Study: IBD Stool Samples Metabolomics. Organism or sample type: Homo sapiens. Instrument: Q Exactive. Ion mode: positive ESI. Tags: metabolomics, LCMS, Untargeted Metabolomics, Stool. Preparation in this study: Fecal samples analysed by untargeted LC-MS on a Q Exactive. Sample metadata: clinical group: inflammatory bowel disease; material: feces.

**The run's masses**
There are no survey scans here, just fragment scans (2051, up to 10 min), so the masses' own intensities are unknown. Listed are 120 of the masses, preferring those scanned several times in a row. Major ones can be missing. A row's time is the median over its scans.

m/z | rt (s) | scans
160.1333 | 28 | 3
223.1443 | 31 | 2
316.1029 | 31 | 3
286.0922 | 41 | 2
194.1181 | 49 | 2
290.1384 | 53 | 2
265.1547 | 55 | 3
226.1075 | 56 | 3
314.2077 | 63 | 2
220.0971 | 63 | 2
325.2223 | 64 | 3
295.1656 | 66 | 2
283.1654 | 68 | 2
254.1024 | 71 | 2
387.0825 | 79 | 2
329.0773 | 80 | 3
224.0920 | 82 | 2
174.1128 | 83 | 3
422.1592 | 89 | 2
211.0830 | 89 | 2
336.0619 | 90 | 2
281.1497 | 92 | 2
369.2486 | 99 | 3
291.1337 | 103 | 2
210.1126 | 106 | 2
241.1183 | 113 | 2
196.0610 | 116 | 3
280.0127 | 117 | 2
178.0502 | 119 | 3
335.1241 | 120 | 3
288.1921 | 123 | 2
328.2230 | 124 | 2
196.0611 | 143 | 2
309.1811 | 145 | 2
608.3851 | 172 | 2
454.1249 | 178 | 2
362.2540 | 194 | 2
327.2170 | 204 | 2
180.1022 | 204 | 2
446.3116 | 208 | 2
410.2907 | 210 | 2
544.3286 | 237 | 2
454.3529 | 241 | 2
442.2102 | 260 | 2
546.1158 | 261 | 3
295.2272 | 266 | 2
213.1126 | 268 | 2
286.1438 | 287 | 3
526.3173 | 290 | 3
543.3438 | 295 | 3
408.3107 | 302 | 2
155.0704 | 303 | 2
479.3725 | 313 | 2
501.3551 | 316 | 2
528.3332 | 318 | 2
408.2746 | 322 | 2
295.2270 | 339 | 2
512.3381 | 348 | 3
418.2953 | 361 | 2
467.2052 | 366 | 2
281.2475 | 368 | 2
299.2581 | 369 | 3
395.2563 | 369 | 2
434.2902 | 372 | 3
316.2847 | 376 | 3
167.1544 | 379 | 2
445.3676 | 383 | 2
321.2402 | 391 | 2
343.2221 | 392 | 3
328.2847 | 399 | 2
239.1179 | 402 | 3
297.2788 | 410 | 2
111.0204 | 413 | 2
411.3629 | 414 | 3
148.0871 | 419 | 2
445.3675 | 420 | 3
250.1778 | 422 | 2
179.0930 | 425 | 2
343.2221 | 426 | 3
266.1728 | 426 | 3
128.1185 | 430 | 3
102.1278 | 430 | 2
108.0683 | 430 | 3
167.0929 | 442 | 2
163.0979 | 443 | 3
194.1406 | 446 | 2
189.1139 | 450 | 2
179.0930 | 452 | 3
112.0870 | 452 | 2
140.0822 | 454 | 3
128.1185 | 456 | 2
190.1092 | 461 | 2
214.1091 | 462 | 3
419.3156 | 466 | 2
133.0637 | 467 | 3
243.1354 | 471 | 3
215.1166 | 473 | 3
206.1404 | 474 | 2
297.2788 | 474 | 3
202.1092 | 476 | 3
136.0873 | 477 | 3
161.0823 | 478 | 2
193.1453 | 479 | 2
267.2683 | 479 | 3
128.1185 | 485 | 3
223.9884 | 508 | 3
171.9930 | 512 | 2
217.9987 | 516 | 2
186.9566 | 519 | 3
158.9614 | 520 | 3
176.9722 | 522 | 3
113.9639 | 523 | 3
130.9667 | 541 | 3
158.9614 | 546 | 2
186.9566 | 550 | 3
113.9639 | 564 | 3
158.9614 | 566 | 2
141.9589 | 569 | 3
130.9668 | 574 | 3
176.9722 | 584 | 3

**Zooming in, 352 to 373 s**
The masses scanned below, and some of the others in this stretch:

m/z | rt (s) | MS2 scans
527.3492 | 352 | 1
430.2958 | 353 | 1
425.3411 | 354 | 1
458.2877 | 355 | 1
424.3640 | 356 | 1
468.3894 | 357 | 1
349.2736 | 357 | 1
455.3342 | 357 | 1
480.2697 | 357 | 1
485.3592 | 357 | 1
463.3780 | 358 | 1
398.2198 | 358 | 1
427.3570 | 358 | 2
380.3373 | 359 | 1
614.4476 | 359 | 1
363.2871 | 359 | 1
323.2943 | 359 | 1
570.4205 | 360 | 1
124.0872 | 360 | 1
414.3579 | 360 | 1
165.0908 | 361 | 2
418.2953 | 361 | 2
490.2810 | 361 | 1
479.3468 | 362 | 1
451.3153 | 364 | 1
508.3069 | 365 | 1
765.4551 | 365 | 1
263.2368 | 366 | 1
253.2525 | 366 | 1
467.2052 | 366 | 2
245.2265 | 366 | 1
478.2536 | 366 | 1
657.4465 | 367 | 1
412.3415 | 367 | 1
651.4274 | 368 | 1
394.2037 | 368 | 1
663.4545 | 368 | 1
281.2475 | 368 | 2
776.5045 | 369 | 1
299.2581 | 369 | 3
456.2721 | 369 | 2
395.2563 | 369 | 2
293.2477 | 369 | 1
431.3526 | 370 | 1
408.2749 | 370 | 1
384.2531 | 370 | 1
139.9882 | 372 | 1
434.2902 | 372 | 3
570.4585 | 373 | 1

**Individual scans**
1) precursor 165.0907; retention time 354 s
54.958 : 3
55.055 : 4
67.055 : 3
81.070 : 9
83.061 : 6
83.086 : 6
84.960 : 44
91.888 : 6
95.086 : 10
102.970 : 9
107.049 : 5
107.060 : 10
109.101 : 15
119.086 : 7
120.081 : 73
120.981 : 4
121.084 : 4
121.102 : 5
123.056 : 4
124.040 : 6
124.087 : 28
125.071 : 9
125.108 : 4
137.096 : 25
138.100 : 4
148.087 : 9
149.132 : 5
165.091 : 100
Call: Mass differences fit CO to 137.096. By mass alone: 148.087 C8H10N3+, 137.096 C9H13O+, 125.071 C6H9N2O+, 124.087 C6H10N3+, 123.056 C6H7N2O+, 121.102 C9H13+, 120.081 C8H10N+, 119.086 C9H11+, 109.101 C8H13+, 107.060 C6H7N2+, 107.049 C7H7O+, 95.086 C7H11+, 83.086 C6H11+, 81.070 C6H9+, 55.055 C4H7+.

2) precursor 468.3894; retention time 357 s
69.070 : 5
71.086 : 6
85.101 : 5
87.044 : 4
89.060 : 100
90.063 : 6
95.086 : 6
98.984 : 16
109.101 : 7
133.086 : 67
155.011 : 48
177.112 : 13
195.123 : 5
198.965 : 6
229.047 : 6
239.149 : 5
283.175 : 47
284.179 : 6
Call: Ion C24H54NO7+, likely [M+NH4]+ of C24H50O7; structure open. Estimated probability 0.82.
Structure candidates for C24H50O7 [M+NH4]+, most likely first: Hexaethylene glycol monododecyl ether, CCCCCCCCCCCCOCCOCCOCCOCCOCCOCCO, p=0.16; CCCCCCCC(CCCC)OCCOCCOCCOCCOCCOCCO, p=0.06; CCCCCCCCCCC(C)OCCOCCOCCOCCOCCOCCO (in silico), p=0.05; other, p=0.73
Peaks: 69.070 C5H9+; 71.086 C5H11+; 85.101 C6H13+; 87.044 C4H7O2+; 95.086 C7H11+; 109.101 C8H13+; 195.123 C8H19O5+; 239.149 C10H23O6+; 283.175 C12H27O7+

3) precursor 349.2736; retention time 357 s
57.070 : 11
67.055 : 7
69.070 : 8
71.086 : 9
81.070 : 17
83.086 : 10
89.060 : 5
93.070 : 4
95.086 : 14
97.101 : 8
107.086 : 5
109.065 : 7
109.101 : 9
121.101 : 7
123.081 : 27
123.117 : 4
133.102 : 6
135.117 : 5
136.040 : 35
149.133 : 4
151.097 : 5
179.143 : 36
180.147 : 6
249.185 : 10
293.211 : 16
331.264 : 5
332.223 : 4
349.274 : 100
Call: Ion C22H37O3+, likely [M+H]+ of C22H36O3; structure open. This scan alone may not settle the call. Estimated probability 0.76.
Peaks: 57.070 C4H9+; 67.055 C5H7+; 69.070 C5H9+; 71.086 C5H11+; 81.070 C6H9+; 83.086 C6H11+; 93.070 C7H9+; 95.086 C7H11+; 97.101 C7H13+; 107.086 C8H11+; 109.065 C7H9O+; 109.101 C8H13+; 121.101 C9H13+; 123.081 C8H11O+; 123.117 C9H15+; 133.102 C10H13+; 135.117 C10H15+; 149.133 C11H17+; 179.143 C12H19O+; 249.185 C16H25O2+; 293.211 C18H29O3+; 331.264 C22H35O2+; 349.274 precursor

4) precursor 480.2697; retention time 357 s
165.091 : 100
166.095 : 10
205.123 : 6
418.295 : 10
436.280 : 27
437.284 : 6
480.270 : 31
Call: Mass differences fit CO2 to 436.280. Ranked ion formulas (unconfirmed): C24H38N3O7+ 0.21.

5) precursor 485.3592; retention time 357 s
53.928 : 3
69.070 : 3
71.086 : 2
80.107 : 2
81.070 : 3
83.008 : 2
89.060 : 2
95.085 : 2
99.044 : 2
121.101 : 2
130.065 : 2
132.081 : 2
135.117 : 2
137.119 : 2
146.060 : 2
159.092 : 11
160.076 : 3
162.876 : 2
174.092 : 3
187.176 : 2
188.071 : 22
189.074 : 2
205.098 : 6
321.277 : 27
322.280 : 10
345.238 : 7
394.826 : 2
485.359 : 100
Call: Composition C29H50NaO4+; not identified further. This ion alone may not settle the call.

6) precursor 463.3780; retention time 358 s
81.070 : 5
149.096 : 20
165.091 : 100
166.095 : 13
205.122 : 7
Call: Composition C29H51O4+; not identified further. Estimated probability 0.96.
Peaks: 81.070 C6H9+; 149.096 C10H13O+; 165.091 C10H13O2+; 205.122 C13H17O2+

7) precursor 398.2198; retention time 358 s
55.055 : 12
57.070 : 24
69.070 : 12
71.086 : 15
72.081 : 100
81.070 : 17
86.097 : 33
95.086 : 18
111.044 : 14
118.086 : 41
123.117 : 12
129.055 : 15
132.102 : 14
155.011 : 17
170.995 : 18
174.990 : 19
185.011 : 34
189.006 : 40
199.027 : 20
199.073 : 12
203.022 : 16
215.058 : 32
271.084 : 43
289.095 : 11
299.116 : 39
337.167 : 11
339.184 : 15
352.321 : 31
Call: By mass alone: 132.102 C6H14NO2+, 129.055 C6H9O3+, 123.117 C9H15+, 118.086 C5H12NO2+, 111.044 C6H7O2+, 95.086 C7H11+, 86.097 C5H12N+, 81.070 C6H9+, 72.081 C4H10N+, 71.086 C5H11+, 69.070 C5H9+, 57.070 C4H9+, 55.055 C4H7+.

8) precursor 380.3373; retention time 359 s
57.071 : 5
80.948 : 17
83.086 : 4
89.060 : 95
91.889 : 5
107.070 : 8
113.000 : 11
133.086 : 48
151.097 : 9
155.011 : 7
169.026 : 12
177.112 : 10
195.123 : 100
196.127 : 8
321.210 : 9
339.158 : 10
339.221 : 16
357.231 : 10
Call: [M+NH4]+ of C20H42O5; a weak lead is 3,6,9,12-Tetraoxatetracosan-1-ol, CCCCCCCCCCCCOCCOCCOCCOCCO or something close to it. Estimated probability 0.66. Likely class: Organooxygen compounds.
Peaks: 57.071 C4H9+; 83.086 C6H11+; 107.070 C4H11O3+; 151.097 C6H15O4+; 195.123 C8H19O5+

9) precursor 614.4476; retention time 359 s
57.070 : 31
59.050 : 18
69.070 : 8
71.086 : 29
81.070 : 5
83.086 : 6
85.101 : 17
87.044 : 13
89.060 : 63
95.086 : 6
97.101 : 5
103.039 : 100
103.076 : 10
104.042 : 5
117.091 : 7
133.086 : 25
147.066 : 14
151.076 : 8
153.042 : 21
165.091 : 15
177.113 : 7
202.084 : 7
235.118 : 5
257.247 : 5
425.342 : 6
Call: Composition C30H64NO11+; not identified further. Estimated probability 1.00.
Peaks: 57.070 C4H9+; 59.050 C3H7O+; 69.070 C5H9+; 71.086 C5H11+; 81.070 C6H9+; 83.086 C6H11+; 85.101 C6H13+; 87.044 C4H7O2+; 89.060 C4H9O2+; 95.086 C7H11+; 97.101 C7H13+; 103.039 C4H7O3+; 103.076 C5H11O2+; 117.091 C6H13O2+; 133.086 C6H13O3+; 147.066 C6H11O4+; 151.076 C9H11O2+; 153.042 C7H7NO3+•; 165.091 C10H13O2+; 177.113 C8H17O4+; 235.118 C10H19O6+; 257.247 C16H33O2+

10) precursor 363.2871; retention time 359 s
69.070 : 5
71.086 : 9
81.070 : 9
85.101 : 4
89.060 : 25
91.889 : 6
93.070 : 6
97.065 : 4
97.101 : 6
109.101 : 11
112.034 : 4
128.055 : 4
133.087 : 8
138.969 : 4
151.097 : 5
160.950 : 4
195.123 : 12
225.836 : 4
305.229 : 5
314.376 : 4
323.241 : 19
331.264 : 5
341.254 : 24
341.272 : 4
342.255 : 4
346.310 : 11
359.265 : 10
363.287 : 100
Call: Ion formula probably C21H40NaO3+. This ion alone may not settle the call.

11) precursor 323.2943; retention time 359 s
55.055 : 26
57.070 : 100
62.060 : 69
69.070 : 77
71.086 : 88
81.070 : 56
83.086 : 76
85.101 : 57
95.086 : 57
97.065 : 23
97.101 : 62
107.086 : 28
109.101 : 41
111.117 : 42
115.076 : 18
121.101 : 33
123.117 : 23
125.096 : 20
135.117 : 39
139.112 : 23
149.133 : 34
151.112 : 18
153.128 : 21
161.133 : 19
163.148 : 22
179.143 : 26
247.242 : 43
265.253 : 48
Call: Composition C21H39O2+; not identified further. Estimated probability 1.00.
Peaks: 55.055 C4H7+; 57.070 C4H9+; 69.070 C5H9+; 71.086 C5H11+; 81.070 C6H9+; 83.086 C6H11+; 85.101 C6H13+; 95.086 C7H11+; 97.065 C6H9O+; 97.101 C7H13+; 107.086 C8H11+; 109.101 C8H13+; 111.117 C8H15+; 115.076 C6H11O2+; 121.101 C9H13+; 123.117 C9H15+; 125.096 C8H13O+; 135.117 C10H15+; 139.112 C9H15O+; 149.133 C11H17+; 151.112 C10H15O+; 153.128 C10H17O+; 161.133 C12H17+; 163.148 C12H19+; 179.143 C12H19O+; 247.242 C18H31+; 265.253 C18H33O+

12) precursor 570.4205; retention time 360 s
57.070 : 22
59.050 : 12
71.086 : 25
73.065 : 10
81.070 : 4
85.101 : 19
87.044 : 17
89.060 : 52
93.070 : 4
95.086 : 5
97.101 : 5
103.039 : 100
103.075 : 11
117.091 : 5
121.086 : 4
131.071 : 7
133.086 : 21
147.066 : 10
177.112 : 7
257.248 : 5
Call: [M+NH4]+ of C28H56O10; a weak lead is CCCCCCCCCCCCOCCOCCOCCOCCOCCOCCOCCOCC(=O)O or something close to it. Estimated probability 0.54. Likely class: Carboxylic acids and derivatives.
Peaks: 57.070 C4H9+; 59.050 C3H7O+; 71.086 C5H11+; 73.065 C4H9O+; 81.070 C6H9+; 85.101 C6H13+; 87.044 C4H7O2+; 89.060 C4H9O2+; 93.070 C7H9+; 95.086 C7H11+; 97.101 C7H13+; 103.039 C4H7O3+; 103.075 C5H11O2+; 117.091 C6H13O2+; 121.086 C5H13O3+; 131.071 C6H11O3+; 133.086 C6H13O3+; 147.066 C6H11O4+; 177.112 C8H17O4+; 257.248 C16H33O2+

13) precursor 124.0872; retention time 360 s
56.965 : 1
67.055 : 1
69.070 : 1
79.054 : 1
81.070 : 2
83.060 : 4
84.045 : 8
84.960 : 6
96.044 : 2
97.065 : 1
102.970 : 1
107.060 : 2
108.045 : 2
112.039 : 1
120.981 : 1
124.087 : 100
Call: Ion formula probably C6H10N3+.

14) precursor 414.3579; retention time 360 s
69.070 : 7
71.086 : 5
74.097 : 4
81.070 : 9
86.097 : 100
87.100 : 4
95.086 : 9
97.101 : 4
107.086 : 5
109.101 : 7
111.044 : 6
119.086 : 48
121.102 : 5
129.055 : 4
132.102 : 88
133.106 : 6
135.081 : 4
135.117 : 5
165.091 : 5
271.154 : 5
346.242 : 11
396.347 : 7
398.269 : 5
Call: Composition C24H48NO4+; not identified further. Estimated probability 1.00.
Peaks: 69.070 C5H9+; 71.086 C5H11+; 74.097 C4H12N+; 81.070 C6H9+; 86.097 C5H12N+; 95.086 C7H11+; 97.101 C7H13+; 107.086 C8H11+; 109.101 C8H13+; 111.044 C6H7O2+; 119.086 C9H11+; 121.102 C9H13+; 129.055 C6H9O3+; 132.102 C6H14NO2+; 135.081 C9H11O+; 135.117 C10H15+; 165.091 C10H13O2+; 396.347 C24H46NO3+

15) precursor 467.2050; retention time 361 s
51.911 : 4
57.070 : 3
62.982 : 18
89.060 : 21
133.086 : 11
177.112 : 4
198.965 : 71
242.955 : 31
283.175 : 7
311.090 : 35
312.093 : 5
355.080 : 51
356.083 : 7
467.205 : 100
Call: By mass alone: 133.086 C6H13O3+, 89.060 C4H9O2+.

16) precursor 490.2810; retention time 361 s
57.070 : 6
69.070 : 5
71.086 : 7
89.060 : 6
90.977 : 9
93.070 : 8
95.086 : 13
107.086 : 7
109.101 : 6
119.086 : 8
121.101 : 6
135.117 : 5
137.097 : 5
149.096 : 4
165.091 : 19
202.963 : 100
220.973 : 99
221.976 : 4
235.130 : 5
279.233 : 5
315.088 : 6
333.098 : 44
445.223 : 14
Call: Mass differences fit C2H7N to 445.223. By mass alone: 121.101 C9H13+, 119.086 C9H11+, 109.101 C8H13+, 107.086 C8H11+, 95.086 C7H11+, 93.070 C7H9+, 89.060 C4H9O2+, 71.086 C5H11+, 69.070 C5H9+, 57.070 C4H9+.

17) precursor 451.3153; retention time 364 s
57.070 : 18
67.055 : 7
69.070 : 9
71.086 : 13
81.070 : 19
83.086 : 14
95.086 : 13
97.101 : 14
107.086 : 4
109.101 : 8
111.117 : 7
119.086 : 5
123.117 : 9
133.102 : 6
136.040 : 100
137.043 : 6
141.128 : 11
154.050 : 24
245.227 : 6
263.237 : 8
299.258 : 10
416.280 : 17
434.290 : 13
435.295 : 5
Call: Mass differences fit NH3 to 434.290, H2O + NH3 to 416.280. By mass alone: 154.050 C7H8NO3+, 141.128 C9H17O+, 133.102 C10H13+, 123.117 C9H15+, 111.117 C8H15+, 109.101 C8H13+, 97.101 C7H13+, 95.086 C7H11+, 83.086 C6H11+, 81.070 C6H9+, 71.086 C5H11+, 69.070 C5H9+, 67.055 C5H7+, 57.070 C4H9+.

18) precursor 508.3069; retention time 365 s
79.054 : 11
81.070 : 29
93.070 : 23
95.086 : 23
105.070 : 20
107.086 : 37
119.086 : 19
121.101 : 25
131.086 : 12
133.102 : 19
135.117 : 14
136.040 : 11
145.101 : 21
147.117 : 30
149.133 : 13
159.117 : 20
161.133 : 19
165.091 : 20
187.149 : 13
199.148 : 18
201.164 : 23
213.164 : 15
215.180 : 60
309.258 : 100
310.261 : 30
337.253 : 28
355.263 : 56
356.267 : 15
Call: Ranked ion formulas (unconfirmed): C31H42NO5+ 0.51. Under C31H42NO5+: fragment formulas: 355.263 C24H35O2+, 337.253 C24H33O+, 309.258 C23H33+, 215.180 C16H23+, 213.164 C16H21+, 201.164 C15H21+, 199.148 C15H19+, 187.149 C14H19+, 165.091 C10H13O2+, 161.133 C12H17+, 159.117 C12H15+, 149.133 C11H17+, 147.117 C11H15+, 145.101 C11H13+, 136.040 C7H6NO2+, 135.117 C10H15+, 133.102 C10H13+, 131.086 C10H11+, 121.101 C9H13+, 119.086 C9H11+, 107.086 C8H11+, 105.070 C8H9+, 95.086 C7H11+, 93.070 C7H9+, 81.070 C6H9+, 79.054 C6H7+.

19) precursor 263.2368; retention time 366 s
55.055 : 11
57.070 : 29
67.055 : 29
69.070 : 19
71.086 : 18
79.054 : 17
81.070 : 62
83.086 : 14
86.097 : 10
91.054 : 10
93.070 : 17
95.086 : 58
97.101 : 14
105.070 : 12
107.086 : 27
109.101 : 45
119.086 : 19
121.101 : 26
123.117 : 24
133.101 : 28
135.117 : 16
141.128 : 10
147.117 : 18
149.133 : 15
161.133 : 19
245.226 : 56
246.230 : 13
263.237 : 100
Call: [M+H]+, C18H30O, CC(C)(C)c1cc(C(C)(C)C)c(O)c(C(C)(C)C)c1, 2,4,6-Tri-tert-butylphenol [level 2].
Peaks: 55.055 C4H7+; 57.070 C4H9+; 67.055 C5H7+; 69.070 C5H9+; 79.054 C6H7+; 81.070 C6H9+; 83.086 C6H11+; 91.054 C7H7+; 93.070 C7H9+; 95.086 C7H11+; 105.070 C8H9+; 107.086 C8H11+; 109.101 C8H13+; 119.086 C9H11+; 121.101 C9H13+; 123.117 C9H15+; 133.101 C10H13+; 135.117 C10H15+; 147.117 C11H15+; 149.133 C11H17+; 161.133 C12H17+; 245.226 C18H29+; 263.237 precursor

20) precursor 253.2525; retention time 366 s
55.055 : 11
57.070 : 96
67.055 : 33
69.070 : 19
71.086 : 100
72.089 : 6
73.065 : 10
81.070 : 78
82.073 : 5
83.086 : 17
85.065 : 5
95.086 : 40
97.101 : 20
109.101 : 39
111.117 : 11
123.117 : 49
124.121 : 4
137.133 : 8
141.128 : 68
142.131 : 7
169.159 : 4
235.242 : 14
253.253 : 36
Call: Composition C17H33O+; not identified further. Estimated probability 1.00. Likely class: Fatty Acyls.
Peaks: 55.055 C4H7+; 57.070 C4H9+; 67.055 C5H7+; 69.070 C5H9+; 71.086 C5H11+; 73.065 C4H9O+; 81.070 C6H9+; 83.086 C6H11+; 85.065 C5H9O+; 95.086 C7H11+; 97.101 C7H13+; 109.101 C8H13+; 111.117 C8H15+; 123.117 C9H15+; 137.133 C10H17+; 141.128 C9H17O+; 169.159 C11H21O+; 235.242 C17H31+; 253.253 precursor

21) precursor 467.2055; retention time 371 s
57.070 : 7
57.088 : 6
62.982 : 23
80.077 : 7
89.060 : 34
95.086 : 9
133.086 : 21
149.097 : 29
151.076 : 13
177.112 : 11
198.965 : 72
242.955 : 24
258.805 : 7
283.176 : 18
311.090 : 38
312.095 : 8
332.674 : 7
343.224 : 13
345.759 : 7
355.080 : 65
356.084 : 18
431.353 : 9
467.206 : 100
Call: By mass alone: 151.076 C9H11O2+, 149.097 C10H13O+, 133.086 C6H13O3+, 95.086 C7H11+, 89.060 C4H9O2+, 57.070 C4H9+.

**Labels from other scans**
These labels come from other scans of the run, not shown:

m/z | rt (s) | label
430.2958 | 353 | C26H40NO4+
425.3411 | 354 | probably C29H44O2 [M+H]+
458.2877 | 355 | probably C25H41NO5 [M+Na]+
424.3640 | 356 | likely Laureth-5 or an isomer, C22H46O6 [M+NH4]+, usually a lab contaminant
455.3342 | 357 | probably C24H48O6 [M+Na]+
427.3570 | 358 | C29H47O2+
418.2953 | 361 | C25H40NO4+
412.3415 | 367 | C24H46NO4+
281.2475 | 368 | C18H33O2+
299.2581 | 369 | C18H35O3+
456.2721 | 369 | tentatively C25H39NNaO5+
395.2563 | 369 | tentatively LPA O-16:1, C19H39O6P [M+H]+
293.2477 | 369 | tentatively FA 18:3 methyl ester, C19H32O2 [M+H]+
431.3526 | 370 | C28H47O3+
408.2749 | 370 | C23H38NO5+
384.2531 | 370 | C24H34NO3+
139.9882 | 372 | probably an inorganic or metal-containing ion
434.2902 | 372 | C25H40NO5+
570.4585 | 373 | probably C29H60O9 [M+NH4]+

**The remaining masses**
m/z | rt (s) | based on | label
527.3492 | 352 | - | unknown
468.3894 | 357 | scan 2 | probably C24H50O7 [M+NH4]+
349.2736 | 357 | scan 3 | probably C22H36O3 [M+H]+
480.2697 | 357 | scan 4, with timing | probably [M+2Na-H]+ of the molecule that gives 458.2877 (C25H41NO5)
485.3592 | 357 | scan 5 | probably C29H50NaO4+
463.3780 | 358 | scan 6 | C29H51O4+
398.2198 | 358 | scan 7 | unknown
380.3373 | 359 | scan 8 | tentatively 3,6,9,12-Tetraoxatetracosan-1-ol or an isomer, C20H42O5 [M+NH4]+, usually a lab contaminant
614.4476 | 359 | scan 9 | C30H64NO11+
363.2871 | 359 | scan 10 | tentatively C21H40NaO3+
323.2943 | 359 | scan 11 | C21H39O2+
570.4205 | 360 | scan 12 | tentatively CCCCCCCCCCCCOCCOCCOCCOCCOCCOCCOCCOCC(=O)O or an isomer, C28H56O10 [M+NH4]+, usually a lab contaminant
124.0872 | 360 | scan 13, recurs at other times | tentatively C6H10N3+ (perhaps background, or a peak's tail)
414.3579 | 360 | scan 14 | C24H48NO4+
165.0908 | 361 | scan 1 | unknown
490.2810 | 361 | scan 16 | unknown
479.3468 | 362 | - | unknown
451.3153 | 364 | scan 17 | unknown
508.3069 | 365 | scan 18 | unknown
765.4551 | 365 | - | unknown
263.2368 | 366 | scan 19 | putatively 2,4,6-Tri-tert-butylphenol, C18H30O [M+H]+, usually a lab contaminant
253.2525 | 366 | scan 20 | C17H33O+
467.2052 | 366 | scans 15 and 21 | unknown
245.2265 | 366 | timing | probably [M+H-H2O]+ of the molecule that gives 263.2368 (putatively 2,4,6-Tri-tert-butylphenol), usually a lab contaminant
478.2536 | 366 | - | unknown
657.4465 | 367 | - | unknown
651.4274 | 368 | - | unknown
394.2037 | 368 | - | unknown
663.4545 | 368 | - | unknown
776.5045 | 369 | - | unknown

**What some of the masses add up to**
- At 355 s, 2 masses probably come from one molecule, C25H41NO5: 458.2877 [M+Na]+ and 480.2697 [M+2Na-H]+.
- At 366 s, 2 masses probably come from one molecule, putatively 2,4,6-Tri-tert-butylphenol (C18H30O), usually a lab contaminant: 263.2368 [M+H]+ and 245.2265 [M+H-H2O]+.